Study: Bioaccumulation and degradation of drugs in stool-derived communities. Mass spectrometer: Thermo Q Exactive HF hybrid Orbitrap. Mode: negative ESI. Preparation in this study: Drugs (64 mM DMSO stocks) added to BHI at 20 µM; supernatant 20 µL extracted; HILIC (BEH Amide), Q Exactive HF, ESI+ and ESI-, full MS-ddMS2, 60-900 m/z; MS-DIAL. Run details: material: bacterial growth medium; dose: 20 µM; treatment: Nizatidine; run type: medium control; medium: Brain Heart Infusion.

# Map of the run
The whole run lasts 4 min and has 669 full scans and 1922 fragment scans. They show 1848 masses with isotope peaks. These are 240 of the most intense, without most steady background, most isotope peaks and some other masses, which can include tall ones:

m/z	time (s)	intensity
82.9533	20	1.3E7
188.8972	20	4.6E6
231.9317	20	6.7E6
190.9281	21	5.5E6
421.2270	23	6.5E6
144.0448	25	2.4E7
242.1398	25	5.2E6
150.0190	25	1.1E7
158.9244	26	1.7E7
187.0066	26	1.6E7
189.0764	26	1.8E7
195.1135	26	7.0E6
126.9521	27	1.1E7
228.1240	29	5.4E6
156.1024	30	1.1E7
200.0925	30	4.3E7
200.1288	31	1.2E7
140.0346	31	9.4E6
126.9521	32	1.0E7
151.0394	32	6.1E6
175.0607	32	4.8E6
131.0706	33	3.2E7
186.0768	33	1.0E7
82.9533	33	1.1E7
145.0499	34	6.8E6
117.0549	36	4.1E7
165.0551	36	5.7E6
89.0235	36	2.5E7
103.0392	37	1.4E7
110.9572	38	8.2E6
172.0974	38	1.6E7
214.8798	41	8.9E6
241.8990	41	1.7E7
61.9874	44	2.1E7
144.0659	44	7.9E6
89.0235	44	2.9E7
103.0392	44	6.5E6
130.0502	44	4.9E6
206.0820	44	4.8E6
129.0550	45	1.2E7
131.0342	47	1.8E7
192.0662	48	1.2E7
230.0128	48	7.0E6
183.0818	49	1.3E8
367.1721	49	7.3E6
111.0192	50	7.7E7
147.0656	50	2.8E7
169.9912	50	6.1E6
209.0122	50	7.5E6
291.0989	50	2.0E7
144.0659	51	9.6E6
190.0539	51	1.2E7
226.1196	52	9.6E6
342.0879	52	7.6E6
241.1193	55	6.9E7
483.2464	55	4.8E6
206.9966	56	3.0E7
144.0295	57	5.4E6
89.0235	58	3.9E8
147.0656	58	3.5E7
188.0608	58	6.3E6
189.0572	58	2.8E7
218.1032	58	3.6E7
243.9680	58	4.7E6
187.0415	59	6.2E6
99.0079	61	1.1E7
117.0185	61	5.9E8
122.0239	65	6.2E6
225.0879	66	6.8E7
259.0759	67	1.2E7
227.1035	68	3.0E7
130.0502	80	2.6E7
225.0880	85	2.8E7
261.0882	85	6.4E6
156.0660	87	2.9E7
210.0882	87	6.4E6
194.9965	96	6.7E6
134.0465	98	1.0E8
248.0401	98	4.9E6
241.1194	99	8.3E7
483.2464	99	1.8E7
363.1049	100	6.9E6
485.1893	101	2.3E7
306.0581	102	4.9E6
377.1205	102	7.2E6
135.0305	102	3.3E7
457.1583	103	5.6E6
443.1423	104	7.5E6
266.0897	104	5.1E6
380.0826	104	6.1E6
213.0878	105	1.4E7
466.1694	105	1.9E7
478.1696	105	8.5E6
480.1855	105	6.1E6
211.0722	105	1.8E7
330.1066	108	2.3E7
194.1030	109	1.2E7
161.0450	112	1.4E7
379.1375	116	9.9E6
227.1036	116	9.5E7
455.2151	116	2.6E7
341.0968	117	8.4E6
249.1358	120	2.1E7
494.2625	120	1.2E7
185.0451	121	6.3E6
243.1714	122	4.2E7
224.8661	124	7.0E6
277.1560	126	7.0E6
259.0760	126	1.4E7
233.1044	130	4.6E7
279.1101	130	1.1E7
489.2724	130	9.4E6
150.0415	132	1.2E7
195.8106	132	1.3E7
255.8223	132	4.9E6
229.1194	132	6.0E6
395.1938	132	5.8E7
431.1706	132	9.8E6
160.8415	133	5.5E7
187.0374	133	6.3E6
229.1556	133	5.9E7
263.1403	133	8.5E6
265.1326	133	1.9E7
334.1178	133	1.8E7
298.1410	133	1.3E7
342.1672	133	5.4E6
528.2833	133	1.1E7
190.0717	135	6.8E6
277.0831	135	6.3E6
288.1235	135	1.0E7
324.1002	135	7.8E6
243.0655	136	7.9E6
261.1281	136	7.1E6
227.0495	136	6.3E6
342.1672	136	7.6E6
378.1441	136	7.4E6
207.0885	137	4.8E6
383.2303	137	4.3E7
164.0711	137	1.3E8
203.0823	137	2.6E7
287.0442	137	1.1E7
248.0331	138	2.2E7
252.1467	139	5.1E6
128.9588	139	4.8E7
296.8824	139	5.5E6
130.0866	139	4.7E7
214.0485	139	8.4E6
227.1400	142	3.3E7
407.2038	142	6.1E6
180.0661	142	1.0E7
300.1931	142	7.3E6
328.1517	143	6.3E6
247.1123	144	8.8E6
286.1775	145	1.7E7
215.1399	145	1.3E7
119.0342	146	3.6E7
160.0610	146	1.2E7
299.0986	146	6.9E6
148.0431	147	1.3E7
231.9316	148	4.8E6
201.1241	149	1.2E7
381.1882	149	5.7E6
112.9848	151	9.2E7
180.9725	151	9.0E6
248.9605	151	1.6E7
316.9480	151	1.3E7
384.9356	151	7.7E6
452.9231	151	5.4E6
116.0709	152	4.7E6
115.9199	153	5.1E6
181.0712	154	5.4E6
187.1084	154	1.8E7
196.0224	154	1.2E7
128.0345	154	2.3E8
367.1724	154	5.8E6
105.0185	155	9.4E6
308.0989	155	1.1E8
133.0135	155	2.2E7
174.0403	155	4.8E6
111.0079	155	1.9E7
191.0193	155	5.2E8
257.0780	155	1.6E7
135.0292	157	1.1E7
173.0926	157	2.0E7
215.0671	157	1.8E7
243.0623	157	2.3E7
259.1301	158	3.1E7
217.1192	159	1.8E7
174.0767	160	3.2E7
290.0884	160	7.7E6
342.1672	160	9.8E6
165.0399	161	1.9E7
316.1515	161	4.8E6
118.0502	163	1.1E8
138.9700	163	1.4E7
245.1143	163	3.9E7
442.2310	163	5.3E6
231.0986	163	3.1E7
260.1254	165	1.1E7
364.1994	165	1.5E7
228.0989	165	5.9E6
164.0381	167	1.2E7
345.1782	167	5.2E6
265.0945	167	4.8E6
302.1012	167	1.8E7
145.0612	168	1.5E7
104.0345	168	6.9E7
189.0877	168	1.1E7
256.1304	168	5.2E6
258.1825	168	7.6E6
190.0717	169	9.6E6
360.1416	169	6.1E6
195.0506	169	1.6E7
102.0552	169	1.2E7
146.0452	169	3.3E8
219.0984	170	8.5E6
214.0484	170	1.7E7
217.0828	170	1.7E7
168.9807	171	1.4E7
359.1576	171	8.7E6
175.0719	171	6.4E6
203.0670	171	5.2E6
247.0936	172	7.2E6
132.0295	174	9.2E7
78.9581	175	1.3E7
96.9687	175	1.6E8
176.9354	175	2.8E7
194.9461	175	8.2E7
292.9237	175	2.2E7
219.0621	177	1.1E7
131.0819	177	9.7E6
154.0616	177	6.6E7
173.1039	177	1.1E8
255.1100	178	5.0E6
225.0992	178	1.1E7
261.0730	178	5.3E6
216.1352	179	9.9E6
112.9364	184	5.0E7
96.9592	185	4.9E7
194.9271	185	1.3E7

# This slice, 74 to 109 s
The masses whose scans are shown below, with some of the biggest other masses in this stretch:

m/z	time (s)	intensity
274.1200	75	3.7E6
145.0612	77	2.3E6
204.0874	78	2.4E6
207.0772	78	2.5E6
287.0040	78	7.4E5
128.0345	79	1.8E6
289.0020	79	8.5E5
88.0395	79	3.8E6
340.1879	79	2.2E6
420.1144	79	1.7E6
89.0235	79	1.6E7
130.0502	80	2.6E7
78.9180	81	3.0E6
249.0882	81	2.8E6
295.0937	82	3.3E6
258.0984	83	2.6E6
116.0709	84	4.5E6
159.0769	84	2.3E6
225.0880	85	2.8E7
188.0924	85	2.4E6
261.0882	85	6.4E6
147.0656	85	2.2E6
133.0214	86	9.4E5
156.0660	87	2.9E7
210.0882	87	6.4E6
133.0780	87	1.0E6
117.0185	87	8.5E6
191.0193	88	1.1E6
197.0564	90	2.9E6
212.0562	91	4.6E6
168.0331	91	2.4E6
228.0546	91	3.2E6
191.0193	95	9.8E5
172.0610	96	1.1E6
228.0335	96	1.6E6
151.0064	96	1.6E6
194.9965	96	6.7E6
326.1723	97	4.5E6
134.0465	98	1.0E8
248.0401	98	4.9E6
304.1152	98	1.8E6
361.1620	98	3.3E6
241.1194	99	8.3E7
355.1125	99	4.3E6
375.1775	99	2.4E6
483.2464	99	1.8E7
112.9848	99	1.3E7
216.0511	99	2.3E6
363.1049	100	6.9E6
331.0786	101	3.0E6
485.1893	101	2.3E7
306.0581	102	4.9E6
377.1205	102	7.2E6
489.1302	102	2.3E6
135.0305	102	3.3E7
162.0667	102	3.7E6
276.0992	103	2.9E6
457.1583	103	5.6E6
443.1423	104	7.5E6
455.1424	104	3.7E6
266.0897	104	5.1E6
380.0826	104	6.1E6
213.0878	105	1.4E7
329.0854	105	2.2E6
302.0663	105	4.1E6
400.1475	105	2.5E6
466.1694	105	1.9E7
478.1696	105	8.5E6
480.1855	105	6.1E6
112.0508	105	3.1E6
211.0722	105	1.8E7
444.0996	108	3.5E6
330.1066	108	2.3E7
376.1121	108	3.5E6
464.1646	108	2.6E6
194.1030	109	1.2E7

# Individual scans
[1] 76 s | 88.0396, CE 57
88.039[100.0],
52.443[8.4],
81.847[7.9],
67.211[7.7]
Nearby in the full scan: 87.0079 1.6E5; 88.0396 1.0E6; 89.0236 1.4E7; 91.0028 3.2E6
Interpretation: Ion formula probably C3H6NO2-. Possibly formed in the source.

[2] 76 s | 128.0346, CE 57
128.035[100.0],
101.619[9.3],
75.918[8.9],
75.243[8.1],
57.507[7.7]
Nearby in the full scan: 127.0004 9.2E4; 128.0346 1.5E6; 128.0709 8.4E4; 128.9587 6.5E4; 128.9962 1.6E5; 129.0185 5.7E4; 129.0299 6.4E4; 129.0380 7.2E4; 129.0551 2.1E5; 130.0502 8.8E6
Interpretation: Ion formula probably C5H6NO3-. A better scan would help confirm this.

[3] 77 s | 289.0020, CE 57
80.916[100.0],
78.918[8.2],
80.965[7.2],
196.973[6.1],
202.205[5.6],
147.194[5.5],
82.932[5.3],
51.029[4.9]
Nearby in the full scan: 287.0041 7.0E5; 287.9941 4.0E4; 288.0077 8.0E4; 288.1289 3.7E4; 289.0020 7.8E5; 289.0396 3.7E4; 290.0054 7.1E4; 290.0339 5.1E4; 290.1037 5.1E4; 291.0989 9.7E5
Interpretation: Reads as inorganic or metal-containing ion. Estimated probability 0.65.

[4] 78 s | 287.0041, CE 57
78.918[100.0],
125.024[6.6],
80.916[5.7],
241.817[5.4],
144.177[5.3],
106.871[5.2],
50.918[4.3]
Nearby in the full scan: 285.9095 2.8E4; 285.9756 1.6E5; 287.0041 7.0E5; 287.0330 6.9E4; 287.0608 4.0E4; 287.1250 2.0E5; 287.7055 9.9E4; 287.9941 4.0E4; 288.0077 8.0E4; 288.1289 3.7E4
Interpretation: [M-H]- of C10H13BrN2O3; best candidate, uncertain: Propallylonal, C=C(Br)CC1(C(C)C)C(=O)NC(=O)NC1=O. A better scan would help confirm this. Estimated probability 0.63.
Fragment ions:
- 78.918: Br-
- 125.024: C6H5O3-
Chance of each structure for C10H13BrN2O3 [M-H]-:
- Propallylonal, C=C(Br)CC1(C(C)C)C(=O)NC(=O)NC1=O (0.63)
- none of these (0.37)

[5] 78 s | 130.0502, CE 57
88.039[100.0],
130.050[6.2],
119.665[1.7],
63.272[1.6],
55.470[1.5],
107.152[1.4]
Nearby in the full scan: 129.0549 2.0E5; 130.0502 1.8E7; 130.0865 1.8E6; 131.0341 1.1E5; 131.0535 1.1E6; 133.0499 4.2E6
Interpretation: The ion is C5H8NO3-. A better scan would help confirm this. Estimated probability 0.97.
Fragment ions:
- 88.039: C3H6NO2-
- 130.050: precursor
Chance of each structure for C5H9NO3 [M-H]-:
- N-acetylalanine, CC(=O)NC(C)C(=O)O (0.19)
- none of these (0.81)

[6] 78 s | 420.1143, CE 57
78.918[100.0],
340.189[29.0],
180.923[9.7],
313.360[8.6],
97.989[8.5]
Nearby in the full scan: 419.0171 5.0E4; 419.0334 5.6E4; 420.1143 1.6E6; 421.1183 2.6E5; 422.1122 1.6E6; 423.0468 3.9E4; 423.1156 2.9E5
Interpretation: Ion formula probably C17H23BrN7O-. A better scan would help confirm this. Estimated probability 0.80.
Fragment ions:
- 78.918: Br-
- 340.189: C17H22N7O-

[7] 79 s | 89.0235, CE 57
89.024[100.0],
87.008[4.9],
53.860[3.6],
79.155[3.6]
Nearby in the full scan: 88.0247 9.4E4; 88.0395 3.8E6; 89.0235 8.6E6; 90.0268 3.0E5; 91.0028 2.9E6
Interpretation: The ion is C3H5O3-. A better scan would help confirm this.

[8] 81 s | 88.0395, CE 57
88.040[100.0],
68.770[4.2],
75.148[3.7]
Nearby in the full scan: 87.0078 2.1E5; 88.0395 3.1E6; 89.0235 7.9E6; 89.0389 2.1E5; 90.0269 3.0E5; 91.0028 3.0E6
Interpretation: Elutes with scan 5, whose fragments include this mass, so it may be a piece broken off in the ion source. From this scan alone: Ion formula probably C3H6NO2-. Possibly formed in the source.

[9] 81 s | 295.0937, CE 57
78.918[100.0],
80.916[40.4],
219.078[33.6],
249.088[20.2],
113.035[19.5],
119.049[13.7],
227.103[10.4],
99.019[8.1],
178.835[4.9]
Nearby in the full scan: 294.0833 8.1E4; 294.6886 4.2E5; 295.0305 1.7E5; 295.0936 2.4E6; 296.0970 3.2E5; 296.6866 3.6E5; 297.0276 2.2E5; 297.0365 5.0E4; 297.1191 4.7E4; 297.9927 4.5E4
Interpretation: Ion formula probably C13H15N2O6-.

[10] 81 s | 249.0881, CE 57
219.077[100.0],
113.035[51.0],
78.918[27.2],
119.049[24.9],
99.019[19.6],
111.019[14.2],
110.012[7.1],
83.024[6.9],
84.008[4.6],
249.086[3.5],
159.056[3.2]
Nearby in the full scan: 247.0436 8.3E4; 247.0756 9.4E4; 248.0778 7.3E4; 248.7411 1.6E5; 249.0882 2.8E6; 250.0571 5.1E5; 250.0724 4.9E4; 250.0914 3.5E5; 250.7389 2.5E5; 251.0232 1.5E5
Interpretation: Appears at about the same time as scan 9, whose fragments include this mass, so it may be a piece broken off in the ion source. From this scan alone: [M-H]- of C12H14N2O4; probably Cyclo-(D-seryl-tyrosyl), O=C1NC(Cc2ccc(O)cc2)C(=O)NC1CO or a near isomer. Estimated probability 0.75. Class: Carboxylic acids and derivatives.
Fragment ions:
- 83.024: C3H3N2O-
- 84.008: C3H2NO2-
- 99.019: C3H3N2O2-
- 111.019: C4H3N2O2-
- 113.035: C4H5N2O2-
- 119.049: C8H7O-
- 219.077: C11H11N2O3-
- 249.086: precursor

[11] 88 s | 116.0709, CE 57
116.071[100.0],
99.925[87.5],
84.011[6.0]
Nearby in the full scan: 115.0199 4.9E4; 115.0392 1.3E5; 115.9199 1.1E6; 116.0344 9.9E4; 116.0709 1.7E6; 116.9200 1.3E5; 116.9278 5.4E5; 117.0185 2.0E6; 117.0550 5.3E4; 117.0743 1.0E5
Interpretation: The ion is C5H10NO2-. A better scan would help confirm this.

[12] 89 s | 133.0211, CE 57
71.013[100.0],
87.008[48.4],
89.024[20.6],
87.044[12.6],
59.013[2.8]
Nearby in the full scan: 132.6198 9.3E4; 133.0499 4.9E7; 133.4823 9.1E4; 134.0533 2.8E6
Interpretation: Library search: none. No confident formula. Fragments with one fitting formula: 87.044 C4H7O2-, 71.013 C3H3O2-. The spectrum may be mixed.

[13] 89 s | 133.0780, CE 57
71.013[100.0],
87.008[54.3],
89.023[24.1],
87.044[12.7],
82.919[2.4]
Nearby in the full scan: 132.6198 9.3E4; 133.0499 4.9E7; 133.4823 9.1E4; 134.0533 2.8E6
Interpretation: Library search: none. No confident formula. The spectrum may be mixed.

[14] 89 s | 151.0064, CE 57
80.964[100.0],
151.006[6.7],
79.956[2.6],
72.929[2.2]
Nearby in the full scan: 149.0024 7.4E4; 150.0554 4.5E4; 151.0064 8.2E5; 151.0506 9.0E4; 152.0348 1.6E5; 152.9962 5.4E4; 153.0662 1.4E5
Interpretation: C4H7O4S-; most likely C4H8O4S as [M-H]-. No structure assigned. Estimated probability 0.79.
Fragment ions:
- 80.964: HO3S-
- 151.006: precursor
Chance of each structure for C4H8O4S [M-H]-:
- 3-oxobutane-1-sulfonic acid, CC(=O)CCS(=O)(=O)O (0.12)
- 1-hydroxybut-2-ene-1-sulfonic acid, CC=CC(O)S(=O)(=O)O (0.07)
- C=C(CO)CS(=O)(=O)O (in silico) (0.07)
- none of these (0.74)

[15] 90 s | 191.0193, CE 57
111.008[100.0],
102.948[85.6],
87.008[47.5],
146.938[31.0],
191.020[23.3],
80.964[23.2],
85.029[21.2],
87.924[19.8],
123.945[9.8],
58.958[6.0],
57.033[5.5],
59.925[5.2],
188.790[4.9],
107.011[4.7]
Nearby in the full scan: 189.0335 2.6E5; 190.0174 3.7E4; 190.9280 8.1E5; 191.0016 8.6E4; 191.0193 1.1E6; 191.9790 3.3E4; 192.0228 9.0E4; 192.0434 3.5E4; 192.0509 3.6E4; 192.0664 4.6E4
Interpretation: [M-H]- of C6H8O7, probably Citric acid, O=C(O)CC(O)(CC(=O)O)C(=O)O. A better scan would help confirm this. Estimated probability 0.75.
Fragment ions:
- 57.033: C3H5O-
- 85.029: C4H5O2-
- 87.008: C3H3O3-
- 111.008: C5H3O3-
- 191.020: precursor
Chance of each structure for C6H8O7 [M-H]-:
- Citric acid, O=C(O)CC(O)(CC(=O)O)C(=O)O (0.75)
- 2-(dioxiran-3-ylmethyl)-2-hydroxybutanedioic acid, O=C(O)CC(O)(CC1OO1)C(=O)O (0.04)
- 2-[(3R)-3,5,5-trihydroxy-2-oxooxolan-3-yl]acetic acid, O=C(O)CC1(O)CC(O)(O)OC1=O (0.03)
- none of these (0.18)

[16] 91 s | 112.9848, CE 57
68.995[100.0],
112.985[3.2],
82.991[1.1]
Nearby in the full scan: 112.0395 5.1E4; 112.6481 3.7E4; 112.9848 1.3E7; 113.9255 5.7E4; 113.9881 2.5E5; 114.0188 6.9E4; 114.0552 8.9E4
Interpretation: [M-H]- of C2HF3O2; best candidate, uncertain: Trifluoroacetic acid, O=C(O)C(F)(F)F. Estimated probability 0.60. Class: Carboxylic acids and derivatives.
Fragment ions:
- 68.995: CF3-
- 112.985: precursor
Chance of each structure for C2HF3O2 [M-H]-:
- Trifluoroacetic acid, O=C(O)C(F)(F)F (0.60)
- none of these (0.40)

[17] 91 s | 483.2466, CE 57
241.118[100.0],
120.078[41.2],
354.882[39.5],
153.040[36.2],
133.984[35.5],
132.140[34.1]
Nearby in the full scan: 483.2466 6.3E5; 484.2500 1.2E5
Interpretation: Ion formula probably C22H35N4O8-. A better scan would help confirm this. Estimated probability 0.86.
Fragment ions:
- 132.140: C7H18NO-
- 241.118: C11H17N2O4-

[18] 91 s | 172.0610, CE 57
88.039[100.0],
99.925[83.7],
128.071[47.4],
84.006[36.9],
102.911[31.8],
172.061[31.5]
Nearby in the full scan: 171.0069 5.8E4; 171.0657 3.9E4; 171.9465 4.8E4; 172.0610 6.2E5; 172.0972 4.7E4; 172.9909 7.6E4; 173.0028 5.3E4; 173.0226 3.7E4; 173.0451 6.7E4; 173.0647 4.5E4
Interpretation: C7H10NO4-; most likely C7H11NO4 as [M-H]-. No structure assigned.

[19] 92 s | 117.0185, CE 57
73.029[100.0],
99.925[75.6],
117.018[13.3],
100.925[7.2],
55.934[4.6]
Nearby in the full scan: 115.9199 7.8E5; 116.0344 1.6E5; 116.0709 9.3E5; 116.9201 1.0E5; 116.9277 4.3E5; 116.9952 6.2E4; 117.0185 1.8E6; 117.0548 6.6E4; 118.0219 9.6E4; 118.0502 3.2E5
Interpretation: [M-H]- of C4H6O4, probably Succinic acid, O=C(O)CCC(=O)O. Estimated probability 0.75.
Fragment ions:
- 73.029: C3H5O2-
- 117.018: precursor
Chance of each structure for C4H6O4 [M-H]-:
- Succinic acid, O=C(O)CCC(=O)O (0.75)
- none of these (0.25)

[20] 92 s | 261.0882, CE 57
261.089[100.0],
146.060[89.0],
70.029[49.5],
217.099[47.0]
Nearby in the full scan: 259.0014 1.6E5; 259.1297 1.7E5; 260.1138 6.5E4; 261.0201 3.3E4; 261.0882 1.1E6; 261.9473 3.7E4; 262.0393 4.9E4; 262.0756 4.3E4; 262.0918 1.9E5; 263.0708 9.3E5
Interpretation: [M-H]- of C13H14N2O4; a weak lead is O=C(O)CC1NC(=O)C(Cc2ccccc2)NC1=O or something close to it. Estimated probability 0.66. Class: Carboxylic acids and derivatives.
Fragment ions:
- 70.029: C3H4NO-
- 146.060: C9H8NO-
- 217.099: C12H13N2O2-
- 261.089: precursor

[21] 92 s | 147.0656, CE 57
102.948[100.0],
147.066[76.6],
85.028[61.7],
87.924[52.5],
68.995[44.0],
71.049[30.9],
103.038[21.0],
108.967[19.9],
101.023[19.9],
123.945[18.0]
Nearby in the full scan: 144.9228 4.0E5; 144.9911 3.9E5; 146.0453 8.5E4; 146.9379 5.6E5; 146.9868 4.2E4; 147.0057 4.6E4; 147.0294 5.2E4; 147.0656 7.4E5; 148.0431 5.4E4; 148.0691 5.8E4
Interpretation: The ion is C6H11O4-. A better scan would help confirm this.

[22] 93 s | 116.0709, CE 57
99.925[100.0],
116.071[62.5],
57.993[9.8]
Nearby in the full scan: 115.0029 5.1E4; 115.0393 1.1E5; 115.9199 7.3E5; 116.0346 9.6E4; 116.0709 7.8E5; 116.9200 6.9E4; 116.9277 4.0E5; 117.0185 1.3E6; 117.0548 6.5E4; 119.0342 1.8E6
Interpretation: The ion is C5H10NO2-. A better scan would help confirm this. The spectrum may be mixed.

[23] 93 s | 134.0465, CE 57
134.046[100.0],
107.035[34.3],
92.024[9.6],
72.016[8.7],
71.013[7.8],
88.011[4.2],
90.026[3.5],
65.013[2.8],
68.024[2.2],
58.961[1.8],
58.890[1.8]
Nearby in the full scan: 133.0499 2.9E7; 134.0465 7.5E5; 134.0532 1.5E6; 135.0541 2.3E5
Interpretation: The ion is C5H4N5-. A better scan would help confirm this. Estimated probability 0.97. The spectrum may be mixed.
Fragment ions:
- 65.013: C3HN2-
- 92.024: C4H2N3-
- 107.035: C4H3N4-
- 134.046: precursor

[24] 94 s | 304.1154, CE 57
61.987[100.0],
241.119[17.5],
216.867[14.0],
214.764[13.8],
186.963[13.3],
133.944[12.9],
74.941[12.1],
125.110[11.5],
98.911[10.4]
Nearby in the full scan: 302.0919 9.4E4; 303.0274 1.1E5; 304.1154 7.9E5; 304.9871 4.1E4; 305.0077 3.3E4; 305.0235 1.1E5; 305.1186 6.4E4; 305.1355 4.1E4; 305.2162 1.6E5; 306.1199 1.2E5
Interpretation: Ion formula probably C11H18N3O7-. A better scan would help confirm this.

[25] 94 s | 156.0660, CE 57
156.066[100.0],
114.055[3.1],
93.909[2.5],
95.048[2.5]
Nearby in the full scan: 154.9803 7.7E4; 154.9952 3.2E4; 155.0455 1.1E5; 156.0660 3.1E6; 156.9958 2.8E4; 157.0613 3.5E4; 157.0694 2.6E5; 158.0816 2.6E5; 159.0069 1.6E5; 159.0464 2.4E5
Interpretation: C7H10NO3-; most likely C7H11NO3 as [M-H]-. No structure assigned. Estimated probability 0.76.
Fragment ions:
- 95.048: C6H7O-
- 114.055: C5H8NO2-
- 156.066: precursor
Chance of each structure for C7H11NO3 [M-H]-:
- N-acetylproline, CC(=O)N1CCCC1C(=O)O (0.48)
- 2-amino-2-[(1R)-2-(1-hydroxyethenyl)cyclopropyl]acetic acid, C=C(O)C1CC1C(N)C(=O)O (0.03)
- none of these (0.49)

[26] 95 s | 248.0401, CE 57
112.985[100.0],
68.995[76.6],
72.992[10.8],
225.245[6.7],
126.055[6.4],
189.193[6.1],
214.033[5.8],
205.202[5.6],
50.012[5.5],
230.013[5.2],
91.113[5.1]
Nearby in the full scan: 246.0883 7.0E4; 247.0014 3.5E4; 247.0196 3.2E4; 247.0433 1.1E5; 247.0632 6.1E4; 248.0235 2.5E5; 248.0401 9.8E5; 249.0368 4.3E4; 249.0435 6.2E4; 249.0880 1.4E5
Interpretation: [M+CF3COO]- of C5H5N5; best candidate, uncertain: Adenine, Nc1nc[nH]c2ncnc1-2. Another ion of the same compound would help confirm this. Estimated probability 0.61.
Fragment ions:
- 68.995: CF3-
- 112.985: C2F3O2-

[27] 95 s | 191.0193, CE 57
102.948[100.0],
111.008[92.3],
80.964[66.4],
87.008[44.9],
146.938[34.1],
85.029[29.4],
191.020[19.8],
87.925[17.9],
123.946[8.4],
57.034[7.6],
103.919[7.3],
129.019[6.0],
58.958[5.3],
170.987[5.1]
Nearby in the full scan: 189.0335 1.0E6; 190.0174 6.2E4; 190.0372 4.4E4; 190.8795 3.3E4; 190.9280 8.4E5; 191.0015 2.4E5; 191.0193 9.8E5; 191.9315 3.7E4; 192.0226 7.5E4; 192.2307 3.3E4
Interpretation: [M-H]- of C6H8O7, probably Citric acid, O=C(O)CC(O)(CC(=O)O)C(=O)O. Some main peaks are unassigned, so the spectrum may be mixed. The spectrum may be mixed.

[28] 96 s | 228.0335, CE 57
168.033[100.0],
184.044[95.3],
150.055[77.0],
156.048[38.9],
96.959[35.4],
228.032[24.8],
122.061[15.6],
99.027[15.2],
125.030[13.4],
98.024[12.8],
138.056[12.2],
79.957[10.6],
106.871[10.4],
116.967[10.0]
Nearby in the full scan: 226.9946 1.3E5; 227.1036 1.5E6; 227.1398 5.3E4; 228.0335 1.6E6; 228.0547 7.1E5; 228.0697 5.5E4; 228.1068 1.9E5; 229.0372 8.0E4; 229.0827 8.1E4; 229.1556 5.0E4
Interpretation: C9H10NO4S-; most likely C9H11NO4S as [M-H]-. No structure assigned. Estimated probability 0.74.
Fragment ions:
- 96.959: HO4S-
- 98.024: C4H4NO2-
- 99.027: C5H7S-
- 122.061: C7H8NO-
- 138.056: C7H8NO2-
- 150.055: C8H8NO2-
- 156.048: C7H10NOS-
- 184.044: C8H10NO2S-
- 228.032: precursor

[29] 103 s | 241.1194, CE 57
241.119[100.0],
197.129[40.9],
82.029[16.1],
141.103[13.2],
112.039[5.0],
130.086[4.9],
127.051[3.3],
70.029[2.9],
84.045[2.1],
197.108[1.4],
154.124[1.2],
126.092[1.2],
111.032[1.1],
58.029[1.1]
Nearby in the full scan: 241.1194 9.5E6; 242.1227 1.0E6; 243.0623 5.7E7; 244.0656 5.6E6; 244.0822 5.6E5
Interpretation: C11H17N2O4-; most likely C11H18N2O4 as [M-H]-. No structure assigned. Estimated probability 0.98. Class: Carboxylic acids and derivatives.
Fragment ions:
- 70.029: C3H4NO-
- 82.029: C4H4NO-
- 84.045: C4H6NO-
- 112.039: C5H6NO2-
- 127.051: C5H7N2O2-
- 130.086: C6H12NO2-
- 141.103: C7H13N2O-
- 197.129: C10H17N2O2-
- 241.119: precursor
Chance of each structure for C11H18N2O4 [M-H]-:
- Pyroglutamylleucine, CC(C)CC(NC(=O)C1CCC(=O)N1)C(=O)O (0.41)
- PyroglutamylIsoleucine, CCC(C)C(NC(=O)C1CCC(=O)N1)C(=O)O (0.28)
- 2-[(5-oxopyrrolidine-2-carbonyl)amino]hexanoic acid, CCCCC(NC(=O)C1CCC(=O)N1)C(=O)O (0.05)
- none of these (0.26)

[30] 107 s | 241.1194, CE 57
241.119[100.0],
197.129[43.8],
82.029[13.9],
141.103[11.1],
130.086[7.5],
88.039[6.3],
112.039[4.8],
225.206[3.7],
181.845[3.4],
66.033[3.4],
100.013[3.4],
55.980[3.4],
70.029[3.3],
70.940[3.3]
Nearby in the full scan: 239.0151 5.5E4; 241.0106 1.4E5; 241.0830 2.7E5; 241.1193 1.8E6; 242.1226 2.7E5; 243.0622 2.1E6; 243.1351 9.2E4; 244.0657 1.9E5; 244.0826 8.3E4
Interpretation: C11H17N2O4-; most likely C11H18N2O4 as [M-H]-. No structure assigned. Estimated probability 0.95. Class: Carboxylic acids and derivatives.
Fragment ions:
- 66.033: C4H4N-
- 70.029: C3H4NO-
- 82.029: C4H4NO-
- 88.039: C3H6NO2-
- 112.039: C5H6NO2-
- 130.086: C6H12NO2-
- 141.103: C7H13N2O-
- 197.129: C10H17N2O2-
- 241.119: precursor
Chance of each structure for C11H18N2O4 [M-H]-:
- Pyroglutamylleucine, CC(C)CC(NC(=O)C1CCC(=O)N1)C(=O)O (0.41)
- PyroglutamylIsoleucine, CCC(C)C(NC(=O)C1CCC(=O)N1)C(=O)O (0.28)
- 2-[(5-oxopyrrolidine-2-carbonyl)amino]hexanoic acid, CCCCC(NC(=O)C1CCC(=O)N1)C(=O)O (0.05)
- none of these (0.26)

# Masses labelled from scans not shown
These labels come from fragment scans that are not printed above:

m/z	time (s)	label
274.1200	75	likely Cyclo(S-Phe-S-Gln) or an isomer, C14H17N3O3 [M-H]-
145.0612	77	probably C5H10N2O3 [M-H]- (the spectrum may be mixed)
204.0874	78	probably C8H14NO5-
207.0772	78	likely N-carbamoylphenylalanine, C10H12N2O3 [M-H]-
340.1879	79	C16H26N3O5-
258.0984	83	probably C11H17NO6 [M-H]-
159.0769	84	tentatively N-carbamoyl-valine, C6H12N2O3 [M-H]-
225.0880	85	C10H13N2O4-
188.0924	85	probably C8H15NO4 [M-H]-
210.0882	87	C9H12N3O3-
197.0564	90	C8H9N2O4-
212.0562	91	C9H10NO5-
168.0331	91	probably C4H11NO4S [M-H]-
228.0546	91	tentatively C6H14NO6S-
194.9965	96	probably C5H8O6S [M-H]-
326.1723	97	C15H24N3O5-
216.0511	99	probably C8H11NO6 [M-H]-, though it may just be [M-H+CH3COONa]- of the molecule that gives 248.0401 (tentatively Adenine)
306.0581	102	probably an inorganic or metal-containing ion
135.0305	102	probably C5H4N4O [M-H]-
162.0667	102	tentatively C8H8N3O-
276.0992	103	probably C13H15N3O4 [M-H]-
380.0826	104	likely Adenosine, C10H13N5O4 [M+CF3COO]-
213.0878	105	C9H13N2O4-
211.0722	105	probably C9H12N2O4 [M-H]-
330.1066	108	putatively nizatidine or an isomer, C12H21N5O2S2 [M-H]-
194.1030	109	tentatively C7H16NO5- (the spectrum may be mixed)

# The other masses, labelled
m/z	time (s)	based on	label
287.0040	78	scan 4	tentatively Propallylonal, C10H13BrN2O3 [M-H]-
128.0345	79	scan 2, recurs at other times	tentatively C5H6NO3- (perhaps background, or a peak's tail)
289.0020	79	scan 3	probably an inorganic or metal-containing ion
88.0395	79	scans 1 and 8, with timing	C3H6NO2-, probably an in-source fragment of the molecule that gives 130.0502 (C5H8NO3-)
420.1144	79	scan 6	tentatively C17H23BrN7O-
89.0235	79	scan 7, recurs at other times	probably C3H5O3- (perhaps background, or a peak's tail)
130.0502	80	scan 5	probably C5H8NO3-
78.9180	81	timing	probably an in-source fragment of the molecule that gives 420.1144 (tentatively C17H23BrN7O-)
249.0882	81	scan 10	likely Cyclo-(D-seryl-tyrosyl) or an isomer, C12H14N2O4 [M-H]-
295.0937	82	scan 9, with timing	probably [M+HCOO]- of the molecule that gives 249.0882 (likely Cyclo-(D-seryl-tyrosyl) or an isomer)
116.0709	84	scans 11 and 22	probably C5H10NO2-
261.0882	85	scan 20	tentatively O=C(O)CC1NC(=O)C(Cc2ccccc2)NC1=O or an isomer, C13H14N2O4 [M-H]-
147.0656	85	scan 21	probably C6H11O4-
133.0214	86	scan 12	not assigned
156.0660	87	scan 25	probably C7H11NO3 [M-H]-
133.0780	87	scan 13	not assigned
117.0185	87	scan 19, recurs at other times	likely Succinic acid, C4H6O4 [M-H]- (perhaps background, or a peak's tail)
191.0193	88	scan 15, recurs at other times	likely Citric acid, C6H8O7 [M-H]- (perhaps background, or a peak's tail)
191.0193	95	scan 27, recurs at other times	likely Citric acid, C6H8O7 [M-H]- (the spectrum may be mixed) (perhaps background, or a peak's tail)
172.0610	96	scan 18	probably C7H11NO4 [M-H]-
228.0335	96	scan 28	probably C9H11NO4S [M-H]-
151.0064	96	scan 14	probably C4H8O4S [M-H]-
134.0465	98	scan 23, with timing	probably [M-H]- of the molecule that gives 248.0401 (tentatively Adenine)
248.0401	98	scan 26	tentatively Adenine, C5H5N5 [M+CF3COO]-
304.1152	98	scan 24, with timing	probably [M+NO3]- of the molecule that gives 241.1194 (C11H18N2O4)
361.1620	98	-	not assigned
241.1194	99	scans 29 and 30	probably C11H18N2O4 [M-H]-
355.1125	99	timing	probably [M+CF3COO]- of the molecule that gives 241.1194 (C11H18N2O4)
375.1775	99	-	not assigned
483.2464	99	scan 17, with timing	probably [2M-H]- of the molecule that gives 241.1194 (C11H18N2O4)
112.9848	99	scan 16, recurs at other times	tentatively Trifluoroacetic acid, C2HF3O2 [M-H]-, usually a lab contaminant (perhaps background, or a peak's tail)
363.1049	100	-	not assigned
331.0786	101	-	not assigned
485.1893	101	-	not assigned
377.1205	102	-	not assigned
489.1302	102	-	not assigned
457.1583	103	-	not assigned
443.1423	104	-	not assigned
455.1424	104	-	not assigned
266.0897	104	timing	probably [M-H]- of the molecule that gives 380.0826 (likely Adenosine)
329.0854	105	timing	probably [M+NO3]- of the molecule that gives 380.0826 (likely Adenosine)
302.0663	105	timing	probably [M+Cl]- of the molecule that gives 380.0826 (likely Adenosine)
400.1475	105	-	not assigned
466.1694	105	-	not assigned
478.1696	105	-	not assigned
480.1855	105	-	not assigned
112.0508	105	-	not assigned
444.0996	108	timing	probably [M+CF3COO]- of the molecule that gives 330.1066 (putatively nizatidine or an isomer)
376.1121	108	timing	probably [M+HCOO]- of the molecule that gives 330.1066 (putatively nizatidine or an isomer)
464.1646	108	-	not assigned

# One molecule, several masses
- At 81 s, 2 masses probably come from one molecule, likely Cyclo-(D-seryl-tyrosyl) or an isomer (C12H14N2O4): 249.0882 [M-H]- and 295.0937 [M+HCOO]-.
- At 98 s, 2 masses probably come from one molecule, tentatively Adenine (C5H5N5): 248.0401 [M+CF3COO]- and 134.0465 [M-H]-.
- At 99 s, 4 masses probably come from one molecule, C11H18N2O4: 241.1194 [M-H]-, 304.1152 [M+NO3]-, 355.1125 [M+CF3COO]- and 483.2464 [2M-H]-.
- At 104 s, 4 masses probably come from one molecule, likely Adenosine (C10H13N5O4): 380.0826 [M+CF3COO]-, 266.0897 [M-H]-, 302.0663 [M+Cl]- and 329.0854 [M+NO3]-.
- At 108 s, 3 masses probably come from one molecule, putatively nizatidine or an isomer (C12H21N5O2S2): 330.1066 [M-H]-, 376.1121 [M+HCOO]- and 444.0996 [M+CF3COO]-.